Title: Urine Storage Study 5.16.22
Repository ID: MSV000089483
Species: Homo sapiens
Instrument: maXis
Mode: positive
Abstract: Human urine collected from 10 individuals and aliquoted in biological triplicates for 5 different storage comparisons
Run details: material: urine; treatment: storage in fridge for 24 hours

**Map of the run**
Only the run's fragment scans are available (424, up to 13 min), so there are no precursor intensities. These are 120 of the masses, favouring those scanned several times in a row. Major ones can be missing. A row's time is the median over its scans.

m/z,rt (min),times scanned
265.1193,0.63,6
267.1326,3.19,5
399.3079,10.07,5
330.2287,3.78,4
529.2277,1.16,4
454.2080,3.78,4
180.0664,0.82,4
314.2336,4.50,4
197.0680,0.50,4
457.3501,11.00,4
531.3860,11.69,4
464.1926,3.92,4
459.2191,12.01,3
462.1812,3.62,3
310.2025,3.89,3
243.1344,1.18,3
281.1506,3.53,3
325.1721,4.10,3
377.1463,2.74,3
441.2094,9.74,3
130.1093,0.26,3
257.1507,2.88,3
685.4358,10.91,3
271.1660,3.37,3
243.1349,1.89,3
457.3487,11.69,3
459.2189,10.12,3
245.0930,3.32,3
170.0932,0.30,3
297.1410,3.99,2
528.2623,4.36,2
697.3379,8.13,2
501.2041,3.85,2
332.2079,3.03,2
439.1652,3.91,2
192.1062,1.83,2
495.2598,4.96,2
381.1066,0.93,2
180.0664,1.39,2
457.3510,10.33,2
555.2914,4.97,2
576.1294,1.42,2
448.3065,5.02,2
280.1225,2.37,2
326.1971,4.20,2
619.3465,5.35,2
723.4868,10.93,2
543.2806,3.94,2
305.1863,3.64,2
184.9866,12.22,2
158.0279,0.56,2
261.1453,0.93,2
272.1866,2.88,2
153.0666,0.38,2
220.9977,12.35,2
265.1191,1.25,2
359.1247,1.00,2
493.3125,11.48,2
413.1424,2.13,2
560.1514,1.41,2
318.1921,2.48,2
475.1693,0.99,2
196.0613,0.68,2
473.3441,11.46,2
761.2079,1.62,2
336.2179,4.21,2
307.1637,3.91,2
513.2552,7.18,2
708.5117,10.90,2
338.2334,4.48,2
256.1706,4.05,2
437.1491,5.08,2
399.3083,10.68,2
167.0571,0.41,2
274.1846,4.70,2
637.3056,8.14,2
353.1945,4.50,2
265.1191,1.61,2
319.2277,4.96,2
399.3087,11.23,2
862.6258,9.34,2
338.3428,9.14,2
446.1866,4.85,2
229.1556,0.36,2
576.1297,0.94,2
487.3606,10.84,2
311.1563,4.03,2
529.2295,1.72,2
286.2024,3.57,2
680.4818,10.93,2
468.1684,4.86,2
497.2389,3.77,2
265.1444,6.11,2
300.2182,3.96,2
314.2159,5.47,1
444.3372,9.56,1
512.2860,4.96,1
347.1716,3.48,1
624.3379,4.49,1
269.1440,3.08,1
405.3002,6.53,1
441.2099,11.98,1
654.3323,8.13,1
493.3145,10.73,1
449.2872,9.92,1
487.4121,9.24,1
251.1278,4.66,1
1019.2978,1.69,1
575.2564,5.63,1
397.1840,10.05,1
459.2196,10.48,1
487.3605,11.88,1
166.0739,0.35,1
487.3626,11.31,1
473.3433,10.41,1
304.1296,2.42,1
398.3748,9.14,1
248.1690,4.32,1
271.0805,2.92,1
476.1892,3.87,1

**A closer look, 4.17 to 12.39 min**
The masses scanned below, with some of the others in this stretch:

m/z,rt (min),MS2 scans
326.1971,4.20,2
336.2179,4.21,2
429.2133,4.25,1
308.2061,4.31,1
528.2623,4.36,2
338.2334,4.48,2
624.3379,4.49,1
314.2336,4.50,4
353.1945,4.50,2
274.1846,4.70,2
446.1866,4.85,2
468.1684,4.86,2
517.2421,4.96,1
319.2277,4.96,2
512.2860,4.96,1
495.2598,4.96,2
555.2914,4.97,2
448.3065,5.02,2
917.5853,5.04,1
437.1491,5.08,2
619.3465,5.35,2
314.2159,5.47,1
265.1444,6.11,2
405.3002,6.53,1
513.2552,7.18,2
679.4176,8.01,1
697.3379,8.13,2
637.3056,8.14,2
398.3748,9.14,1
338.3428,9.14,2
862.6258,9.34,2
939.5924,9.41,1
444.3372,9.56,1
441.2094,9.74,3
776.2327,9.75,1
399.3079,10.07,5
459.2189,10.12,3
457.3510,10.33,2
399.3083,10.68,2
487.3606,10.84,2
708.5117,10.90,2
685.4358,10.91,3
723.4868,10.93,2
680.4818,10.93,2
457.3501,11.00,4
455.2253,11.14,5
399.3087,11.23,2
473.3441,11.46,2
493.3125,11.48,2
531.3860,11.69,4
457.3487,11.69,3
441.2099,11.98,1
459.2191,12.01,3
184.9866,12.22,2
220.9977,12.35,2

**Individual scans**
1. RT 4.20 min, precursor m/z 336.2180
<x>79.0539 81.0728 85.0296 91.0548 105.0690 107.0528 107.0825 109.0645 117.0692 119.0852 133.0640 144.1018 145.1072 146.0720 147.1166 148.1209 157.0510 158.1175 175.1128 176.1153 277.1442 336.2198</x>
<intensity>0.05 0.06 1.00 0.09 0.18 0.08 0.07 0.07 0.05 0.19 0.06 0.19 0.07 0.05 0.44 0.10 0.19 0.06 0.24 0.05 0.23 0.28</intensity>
A weak lead: CAR 12:4, C19H29NO4, [M+H]+. (p = 0.62).
Peak assignments: 336.2198: C19H30NO4+ precursor | 277.1442: C16H21O4+ (loss of C3H9N) | 175.1128: C12H15O+ (loss of C7H15NO3) | 158.1175: C8H16NO2+ (loss of C11H14O2) | 157.0510: C7H9O4+ (loss of C12H21N) | 147.1166: C11H15+ (loss of C8H15NO4) | 144.1018: C7H14NO2+ (loss of C12H16O2) | 119.0852: C9H11+ | 109.0645: C7H9O+ | 91.0548: C7H7+ | 85.0296: C4H5O2+ | 79.0539: C6H7+

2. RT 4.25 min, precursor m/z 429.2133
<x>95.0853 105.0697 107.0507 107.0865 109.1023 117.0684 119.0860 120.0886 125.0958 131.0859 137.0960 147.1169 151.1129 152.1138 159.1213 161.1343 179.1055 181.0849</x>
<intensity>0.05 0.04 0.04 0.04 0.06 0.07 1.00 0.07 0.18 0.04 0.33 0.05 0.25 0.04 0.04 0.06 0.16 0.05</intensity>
Best ion formula, uncertain: C21H33O9+. (p = 0.75).
Peak assignments: 151.1129: C10H15O+ | 147.1169: C11H15+ | 137.0960: C9H13O+ | 125.0958: C8H13O+ | 119.0860: C9H11+ | 109.1023: C8H13+ | 107.0865: C8H11+ | 105.0697: C8H9+ | 95.0853: C7H11+

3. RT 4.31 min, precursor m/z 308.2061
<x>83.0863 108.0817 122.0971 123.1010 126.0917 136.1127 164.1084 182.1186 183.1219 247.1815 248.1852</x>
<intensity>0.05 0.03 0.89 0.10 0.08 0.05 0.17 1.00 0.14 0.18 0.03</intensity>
By mass alone: 164.1084 C10H14NO+, 122.0971 C8H12N+.

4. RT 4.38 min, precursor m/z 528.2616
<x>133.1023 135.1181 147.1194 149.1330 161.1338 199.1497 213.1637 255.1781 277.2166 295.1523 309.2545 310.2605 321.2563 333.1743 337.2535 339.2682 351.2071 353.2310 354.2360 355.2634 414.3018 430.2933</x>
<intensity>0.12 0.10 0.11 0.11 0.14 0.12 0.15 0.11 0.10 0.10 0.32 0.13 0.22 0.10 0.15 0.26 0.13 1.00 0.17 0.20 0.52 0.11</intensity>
C26H42NO8S+; most likely C26H41NO8S as [M+H]+. No structure assigned. A better scan would help confirm this. (p = 0.76).
Peak assignments: 355.2634: C24H35O2+ (loss of C2H7NO6S) | 353.2310: C24H33S+ | 351.2071: C19H29NO5+• | 339.2682: C24H35O+ (loss of C2H7NO7S) | 337.2535: C24H33O+ | 333.1743: C16H29O5S+ (loss of C10H13NO3) | 277.2166: C18H29O2+ | 255.1781: C15H27OS+ | 213.1637: C16H21+ | 199.1497: C15H19+ | 161.1338: C12H17+ | 149.1330: C11H17+ | 135.1181: C10H15+ | 133.1023: C10H13+

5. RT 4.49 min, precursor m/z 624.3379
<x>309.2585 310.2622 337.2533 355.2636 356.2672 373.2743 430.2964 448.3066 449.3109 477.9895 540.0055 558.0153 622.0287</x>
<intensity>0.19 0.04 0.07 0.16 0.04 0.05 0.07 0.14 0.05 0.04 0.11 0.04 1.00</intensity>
C32H50NO11+; most likely C32H49NO11 as [M+H]+. No structure assigned. Much of the strong signal is not assigned to this ion.

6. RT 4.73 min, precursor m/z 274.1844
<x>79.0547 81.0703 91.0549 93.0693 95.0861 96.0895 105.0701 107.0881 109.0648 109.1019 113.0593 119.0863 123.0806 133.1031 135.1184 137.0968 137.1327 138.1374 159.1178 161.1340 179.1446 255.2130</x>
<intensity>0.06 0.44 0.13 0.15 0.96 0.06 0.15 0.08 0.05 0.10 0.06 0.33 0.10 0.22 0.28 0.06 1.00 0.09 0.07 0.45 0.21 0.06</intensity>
Best ion formula, uncertain: C14H28NO2S+. (p = 0.71).
Peak assignments: 179.1446: C12H19O+ | 161.1340: C12H17+ | 159.1178: C12H15+ | 137.1327: C10H17+ (loss of C4H11NO2S) | 137.0968: C9H13O+ | 135.1184: C10H15+ | 123.0806: C8H11O+ | 119.0863: C9H11+ | 113.0593: C6H9O2+ (loss of C8H19NS) | 109.1019: C8H13+ (loss of C6H15NO2S) | 109.0648: C7H9O+ | 105.0701: C8H9+ | 95.0861: C7H11+ (loss of C7H17NO2S) | 93.0693: C7H9+ | 91.0549: C7H7+ | 81.0703: C6H9+ (loss of C8H19NO2S) | 79.0547: C6H7+

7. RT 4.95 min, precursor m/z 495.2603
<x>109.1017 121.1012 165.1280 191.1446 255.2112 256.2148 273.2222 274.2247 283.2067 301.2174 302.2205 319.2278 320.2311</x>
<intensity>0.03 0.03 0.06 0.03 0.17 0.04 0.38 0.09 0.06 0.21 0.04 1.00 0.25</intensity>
Best ion formula, uncertain: C26H39O9+. (p = 0.62).
Peak assignments: 319.2278: C20H31O3+ (loss of C6H8O6) | 301.2174: C20H29O2+ (loss of C6H10O7) | 283.2067: C20H27O+ | 273.2222: C19H29O+ | 255.2112: C19H27+ | 165.1280: C11H17O+
Structure candidates for C26H38O9 [M+H]+, most likely first: CC12CCC3C(CCC4C(C)(C(=O)OC5OC(C(=O)O)C(O)C(O)C5O)CCCC34C)(CC1=O)C2 (in silico) (11%) | not listed (89%)

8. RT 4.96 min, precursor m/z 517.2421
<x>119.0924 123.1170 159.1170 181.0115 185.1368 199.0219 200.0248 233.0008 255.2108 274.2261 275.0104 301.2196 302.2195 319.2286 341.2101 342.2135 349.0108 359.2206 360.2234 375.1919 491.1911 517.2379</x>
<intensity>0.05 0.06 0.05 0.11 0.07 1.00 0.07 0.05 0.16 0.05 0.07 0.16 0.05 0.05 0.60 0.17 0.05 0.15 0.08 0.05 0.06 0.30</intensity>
C26H38NaO9+; most likely C26H38O9 as [M+Na]+. No structure assigned. Another ion of the same compound would help confirm this. (p = 0.83).
Peak assignments: 517.2379: C26H38NaO9+ precursor | 359.2206: C20H32NaO4+ (loss of C6H6O5) | 341.2101: C20H30NaO3+ (loss of C6H8O6) | 319.2286: C20H31O3+ (loss of C6H7NaO6) | 199.0219: C6H8NaO6+ | 181.0115: C6H6NaO5+ | 159.1170: C12H15+ | 123.1170: C9H15+

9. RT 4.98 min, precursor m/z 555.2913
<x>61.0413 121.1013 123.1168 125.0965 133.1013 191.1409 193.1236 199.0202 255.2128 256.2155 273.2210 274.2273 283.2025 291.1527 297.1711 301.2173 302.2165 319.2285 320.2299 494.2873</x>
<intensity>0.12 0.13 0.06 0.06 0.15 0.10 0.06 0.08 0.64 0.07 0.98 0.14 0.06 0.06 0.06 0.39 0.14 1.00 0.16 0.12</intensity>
By mass alone: 133.1013 C10H13+, 123.1168 C9H15+, 121.1013 C9H13+.

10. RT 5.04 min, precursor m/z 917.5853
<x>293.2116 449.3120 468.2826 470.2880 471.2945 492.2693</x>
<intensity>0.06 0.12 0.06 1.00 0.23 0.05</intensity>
Best ion formula, uncertain: C52H82N2NaO10+. (p = 0.72).
Peak assignments: 468.2826: C21H42NO10+ | 449.3120: C23H45O8+

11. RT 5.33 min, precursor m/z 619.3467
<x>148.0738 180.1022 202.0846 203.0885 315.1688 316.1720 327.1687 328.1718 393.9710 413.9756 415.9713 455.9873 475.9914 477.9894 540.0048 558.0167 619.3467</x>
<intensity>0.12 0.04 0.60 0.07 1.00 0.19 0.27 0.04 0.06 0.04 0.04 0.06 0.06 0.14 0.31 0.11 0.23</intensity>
[M+Na]+ of C33H48N4O6, probably Stercobilinogen, CCC1C(=O)NC(Cc2[nH]c(Cc3[nH]c(CC4NC(=O)C(C)C4CC)c(C)c3CCC(=O)O)c(CCC(=O)O)c2C)C1C. (p = 0.71).
Peak assignments: 619.3467: C33H48N4NaO6+ precursor | 202.0846: C10H13NNaO2+ | 148.0738: C7H11NNaO+
Structure candidates for C33H48N4O6 [M+Na]+, most likely first: Stercobilinogen, CCC1C(=O)NC(Cc2[nH]c(Cc3[nH]c(CC4NC(=O)C(C)C4CC)c(C)c3CCC(=O)O)c(CCC(=O)O)c2C)C1C (71%) | not listed (29%)

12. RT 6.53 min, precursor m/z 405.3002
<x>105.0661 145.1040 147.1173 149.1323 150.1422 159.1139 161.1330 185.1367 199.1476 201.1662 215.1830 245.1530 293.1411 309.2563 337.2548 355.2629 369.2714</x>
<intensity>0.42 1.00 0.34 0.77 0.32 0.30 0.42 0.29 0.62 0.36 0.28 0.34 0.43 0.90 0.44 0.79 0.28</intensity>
Composition C25H41O4+; not identified further.

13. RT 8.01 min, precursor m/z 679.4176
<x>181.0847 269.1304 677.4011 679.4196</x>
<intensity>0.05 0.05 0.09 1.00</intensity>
Best ion formula, uncertain: C35H56N6NaO6+. (p = 0.51).
Structure candidates for C35H56N6O6 [M+Na]+, most likely first: Enalkiren, COc1ccc(CC(NC(=O)CC(C)(C)N)C(=O)NC(Cc2cnc[nH]2)C(=O)NC(CC2CCCCC2)C(O)C(O)CC(C)C)cc1 (26%) | not listed (74%)

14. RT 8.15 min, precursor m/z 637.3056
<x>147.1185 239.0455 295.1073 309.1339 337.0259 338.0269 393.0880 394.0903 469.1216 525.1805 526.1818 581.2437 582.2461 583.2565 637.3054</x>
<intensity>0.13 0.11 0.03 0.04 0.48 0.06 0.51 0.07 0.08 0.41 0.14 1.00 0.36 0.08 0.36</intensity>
Best ion formula, uncertain: C33H51O8P2+. (p = 0.58).
Peak assignments: 637.3054: C33H51O8P2+ precursor | 581.2437: C29H43O8P2+ (loss of C4H8) | 525.1805: C25H35O8P2+ (loss of C8H16) | 469.1216: C21H27O8P2+ (loss of C12H24) | 393.0880: C15H23O8P2+ | 239.0455: C4H17O7P2+ | 147.1185: C11H15+

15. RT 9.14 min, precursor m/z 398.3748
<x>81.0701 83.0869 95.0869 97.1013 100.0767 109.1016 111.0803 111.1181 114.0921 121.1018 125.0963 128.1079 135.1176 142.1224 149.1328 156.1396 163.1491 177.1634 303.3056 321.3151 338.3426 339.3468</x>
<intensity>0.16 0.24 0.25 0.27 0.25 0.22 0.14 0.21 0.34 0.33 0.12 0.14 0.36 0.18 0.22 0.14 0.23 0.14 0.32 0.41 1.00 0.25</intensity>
By mass alone: 163.1491 C12H19+, 156.1396 C9H18NO+, 149.1328 C11H17+, 135.1176 C10H15+, 128.1079 C7H14NO+, 121.1018 C9H13+, 114.0921 C6H12NO+, 111.1181 C8H15+, 109.1016 C8H13+, 100.0767 C5H10NO+, 97.1013 C7H13+, 95.0869 C7H11+, 81.0701 C6H9+. Tentative formulas, best first: C23H48N3O2+ 0.30.

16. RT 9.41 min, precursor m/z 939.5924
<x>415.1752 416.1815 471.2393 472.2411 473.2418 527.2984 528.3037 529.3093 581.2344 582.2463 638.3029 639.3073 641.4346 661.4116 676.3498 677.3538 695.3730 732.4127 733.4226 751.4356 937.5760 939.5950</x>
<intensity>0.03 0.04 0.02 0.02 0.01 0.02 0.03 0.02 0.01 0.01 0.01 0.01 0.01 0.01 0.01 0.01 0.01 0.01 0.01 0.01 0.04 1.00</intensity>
Best ion formula, uncertain: C56H84NaO10+. Another ion of the same compound would help confirm this. (p = 0.69).
Peak assignments: 939.5950: C56H84NaO10+ precursor | 641.4346: C44H58NaO2+ | 529.3093: C36H42NaO2+ | 527.2984: C29H44NaO7+

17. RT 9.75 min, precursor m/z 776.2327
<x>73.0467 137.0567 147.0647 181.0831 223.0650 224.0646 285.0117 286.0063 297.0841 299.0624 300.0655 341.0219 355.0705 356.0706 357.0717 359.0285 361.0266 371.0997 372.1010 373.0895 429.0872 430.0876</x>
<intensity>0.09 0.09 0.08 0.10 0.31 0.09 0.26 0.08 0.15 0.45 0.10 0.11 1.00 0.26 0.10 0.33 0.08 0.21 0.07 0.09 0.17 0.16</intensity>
Likely siloxane background ion. (p = 0.95)

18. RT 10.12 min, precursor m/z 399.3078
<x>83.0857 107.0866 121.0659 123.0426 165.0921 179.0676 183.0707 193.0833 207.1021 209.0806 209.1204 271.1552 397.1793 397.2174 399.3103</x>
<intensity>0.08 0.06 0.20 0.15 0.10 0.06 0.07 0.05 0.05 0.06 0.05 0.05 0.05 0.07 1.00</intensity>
By mass alone: 121.0659 C8H9O+, 107.0866 C8H11+, 83.0857 C6H11+.

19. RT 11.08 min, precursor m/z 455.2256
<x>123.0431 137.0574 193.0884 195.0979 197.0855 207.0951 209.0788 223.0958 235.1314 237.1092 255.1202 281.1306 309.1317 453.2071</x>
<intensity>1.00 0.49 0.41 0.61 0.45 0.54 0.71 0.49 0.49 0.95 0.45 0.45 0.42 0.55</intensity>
Best ion formula, uncertain: C23H31N6O2S+. A better scan would help confirm this. (p = 0.64).
Peak assignments: 281.1306: C17H17N2O2+ (loss of C6H14N4S) | 255.1202: C17H19S+ | 235.1314: C10H15N6O+ | 223.0958: C8H11N6O2+ | 209.0788: C7H9N6O2+ | 207.0951: C11H15N2S+ | 197.0855: C8H13N4S+ | 123.0431: C5H5N3O+•

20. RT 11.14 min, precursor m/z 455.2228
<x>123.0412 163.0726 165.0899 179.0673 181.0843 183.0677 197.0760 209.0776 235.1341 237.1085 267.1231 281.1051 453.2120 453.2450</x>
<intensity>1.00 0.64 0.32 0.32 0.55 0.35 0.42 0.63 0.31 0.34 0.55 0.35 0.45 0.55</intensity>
Best ion formula, uncertain: C23H31N6O2S+. A better scan would help confirm this. (p = 0.67).
Peak assignments: 281.1051: C15H13N4O2+ (loss of C8H18N2S) | 235.1341: C7H19N6OS+ | 197.0760: C9H13N2OS+ | 181.0843: C6H9N6O+ | 165.0899: C6H9N6+ | 163.0726: C6H7N6+

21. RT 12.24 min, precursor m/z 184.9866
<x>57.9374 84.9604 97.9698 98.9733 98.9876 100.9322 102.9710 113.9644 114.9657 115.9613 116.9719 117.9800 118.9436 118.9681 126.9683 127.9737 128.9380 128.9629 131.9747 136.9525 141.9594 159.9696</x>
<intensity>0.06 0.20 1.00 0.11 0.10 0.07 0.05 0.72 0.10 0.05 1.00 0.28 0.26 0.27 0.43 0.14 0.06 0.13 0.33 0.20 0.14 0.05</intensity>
Likely inorganic or metal-containing ion. (p = 0.80)

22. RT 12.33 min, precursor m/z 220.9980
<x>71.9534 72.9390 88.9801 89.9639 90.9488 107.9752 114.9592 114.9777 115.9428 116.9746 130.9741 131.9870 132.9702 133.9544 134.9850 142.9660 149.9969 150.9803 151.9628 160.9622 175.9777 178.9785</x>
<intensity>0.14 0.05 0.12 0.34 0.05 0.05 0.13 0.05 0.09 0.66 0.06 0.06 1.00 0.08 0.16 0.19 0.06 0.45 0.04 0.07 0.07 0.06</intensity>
Likely inorganic or metal-containing ion. (p = 0.80)

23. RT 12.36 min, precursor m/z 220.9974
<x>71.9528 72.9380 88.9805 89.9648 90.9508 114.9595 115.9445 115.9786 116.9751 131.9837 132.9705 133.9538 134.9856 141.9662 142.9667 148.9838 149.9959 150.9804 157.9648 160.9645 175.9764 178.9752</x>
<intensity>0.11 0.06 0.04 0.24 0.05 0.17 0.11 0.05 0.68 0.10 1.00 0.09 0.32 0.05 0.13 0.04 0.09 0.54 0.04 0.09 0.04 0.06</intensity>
Likely inorganic or metal-containing ion. (p = 0.80)

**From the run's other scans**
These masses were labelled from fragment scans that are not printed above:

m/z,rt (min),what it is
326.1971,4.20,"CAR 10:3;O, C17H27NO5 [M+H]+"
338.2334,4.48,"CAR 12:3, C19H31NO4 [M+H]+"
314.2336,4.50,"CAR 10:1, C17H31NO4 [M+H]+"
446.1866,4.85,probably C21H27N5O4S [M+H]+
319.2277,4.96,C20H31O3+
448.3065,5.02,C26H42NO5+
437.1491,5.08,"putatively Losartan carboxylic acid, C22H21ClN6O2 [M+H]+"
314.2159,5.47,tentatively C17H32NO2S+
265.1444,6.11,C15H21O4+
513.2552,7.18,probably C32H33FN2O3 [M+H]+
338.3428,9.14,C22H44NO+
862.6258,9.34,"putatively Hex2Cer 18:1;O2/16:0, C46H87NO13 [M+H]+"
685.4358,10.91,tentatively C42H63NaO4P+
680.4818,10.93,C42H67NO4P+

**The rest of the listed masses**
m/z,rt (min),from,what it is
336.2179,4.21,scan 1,"tentatively CAR 12:4, C19H29NO4 [M+H]+"
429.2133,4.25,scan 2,tentatively C21H33O9+
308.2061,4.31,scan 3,unknown
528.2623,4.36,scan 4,probably C26H41NO8S [M+H]+
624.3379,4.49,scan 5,probably C32H49NO11 [M+H]+ (the spectrum may be mixed)
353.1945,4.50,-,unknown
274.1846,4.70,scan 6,tentatively C14H28NO2S+
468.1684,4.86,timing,probably [M+Na]+ of the molecule that gives 446.1866 (C21H27N5O4S)
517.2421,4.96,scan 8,probably C26H38O9 [M+Na]+
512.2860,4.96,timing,probably [M+NH4]+ of the molecule that gives 517.2421 (C26H38O9)
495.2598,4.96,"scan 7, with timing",probably [M+H]+ of the molecule that gives 517.2421 (C26H38O9)
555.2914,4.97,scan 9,unknown
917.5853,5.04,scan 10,tentatively C52H82N2NaO10+
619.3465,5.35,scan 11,"likely Stercobilinogen, C33H48N4O6 [M+Na]+"
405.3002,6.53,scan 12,probably C25H41O4+
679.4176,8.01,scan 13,tentatively C35H56N6NaO6+
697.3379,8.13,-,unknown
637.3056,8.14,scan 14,tentatively C33H51O8P2+
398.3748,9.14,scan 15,unknown
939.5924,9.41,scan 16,tentatively C56H84NaO10+
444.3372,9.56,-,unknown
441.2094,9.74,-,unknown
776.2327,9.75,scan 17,probably a siloxane background ion
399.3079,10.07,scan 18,unknown
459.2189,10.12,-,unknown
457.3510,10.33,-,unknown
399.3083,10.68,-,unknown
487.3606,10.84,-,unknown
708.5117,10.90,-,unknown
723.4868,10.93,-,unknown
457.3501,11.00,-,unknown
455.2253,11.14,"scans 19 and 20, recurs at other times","tentatively C23H31N6O2S+ (perhaps background, or a peak's tail)"
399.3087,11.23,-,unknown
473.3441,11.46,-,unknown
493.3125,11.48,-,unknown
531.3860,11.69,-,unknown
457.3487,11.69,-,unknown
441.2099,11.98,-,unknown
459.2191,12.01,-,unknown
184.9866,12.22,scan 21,probably an inorganic or metal-containing ion
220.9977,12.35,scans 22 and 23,probably an inorganic or metal-containing ion

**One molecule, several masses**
- At 4.85 min, 2 masses probably come from one molecule, C21H27N5O4S: 446.1866 [M+H]+ and 468.1684 [M+Na]+.
- At 4.96 min, 3 masses probably come from one molecule, C26H38O9: 517.2421 [M+Na]+, 495.2598 [M+H]+ and 512.2860 [M+NH4]+.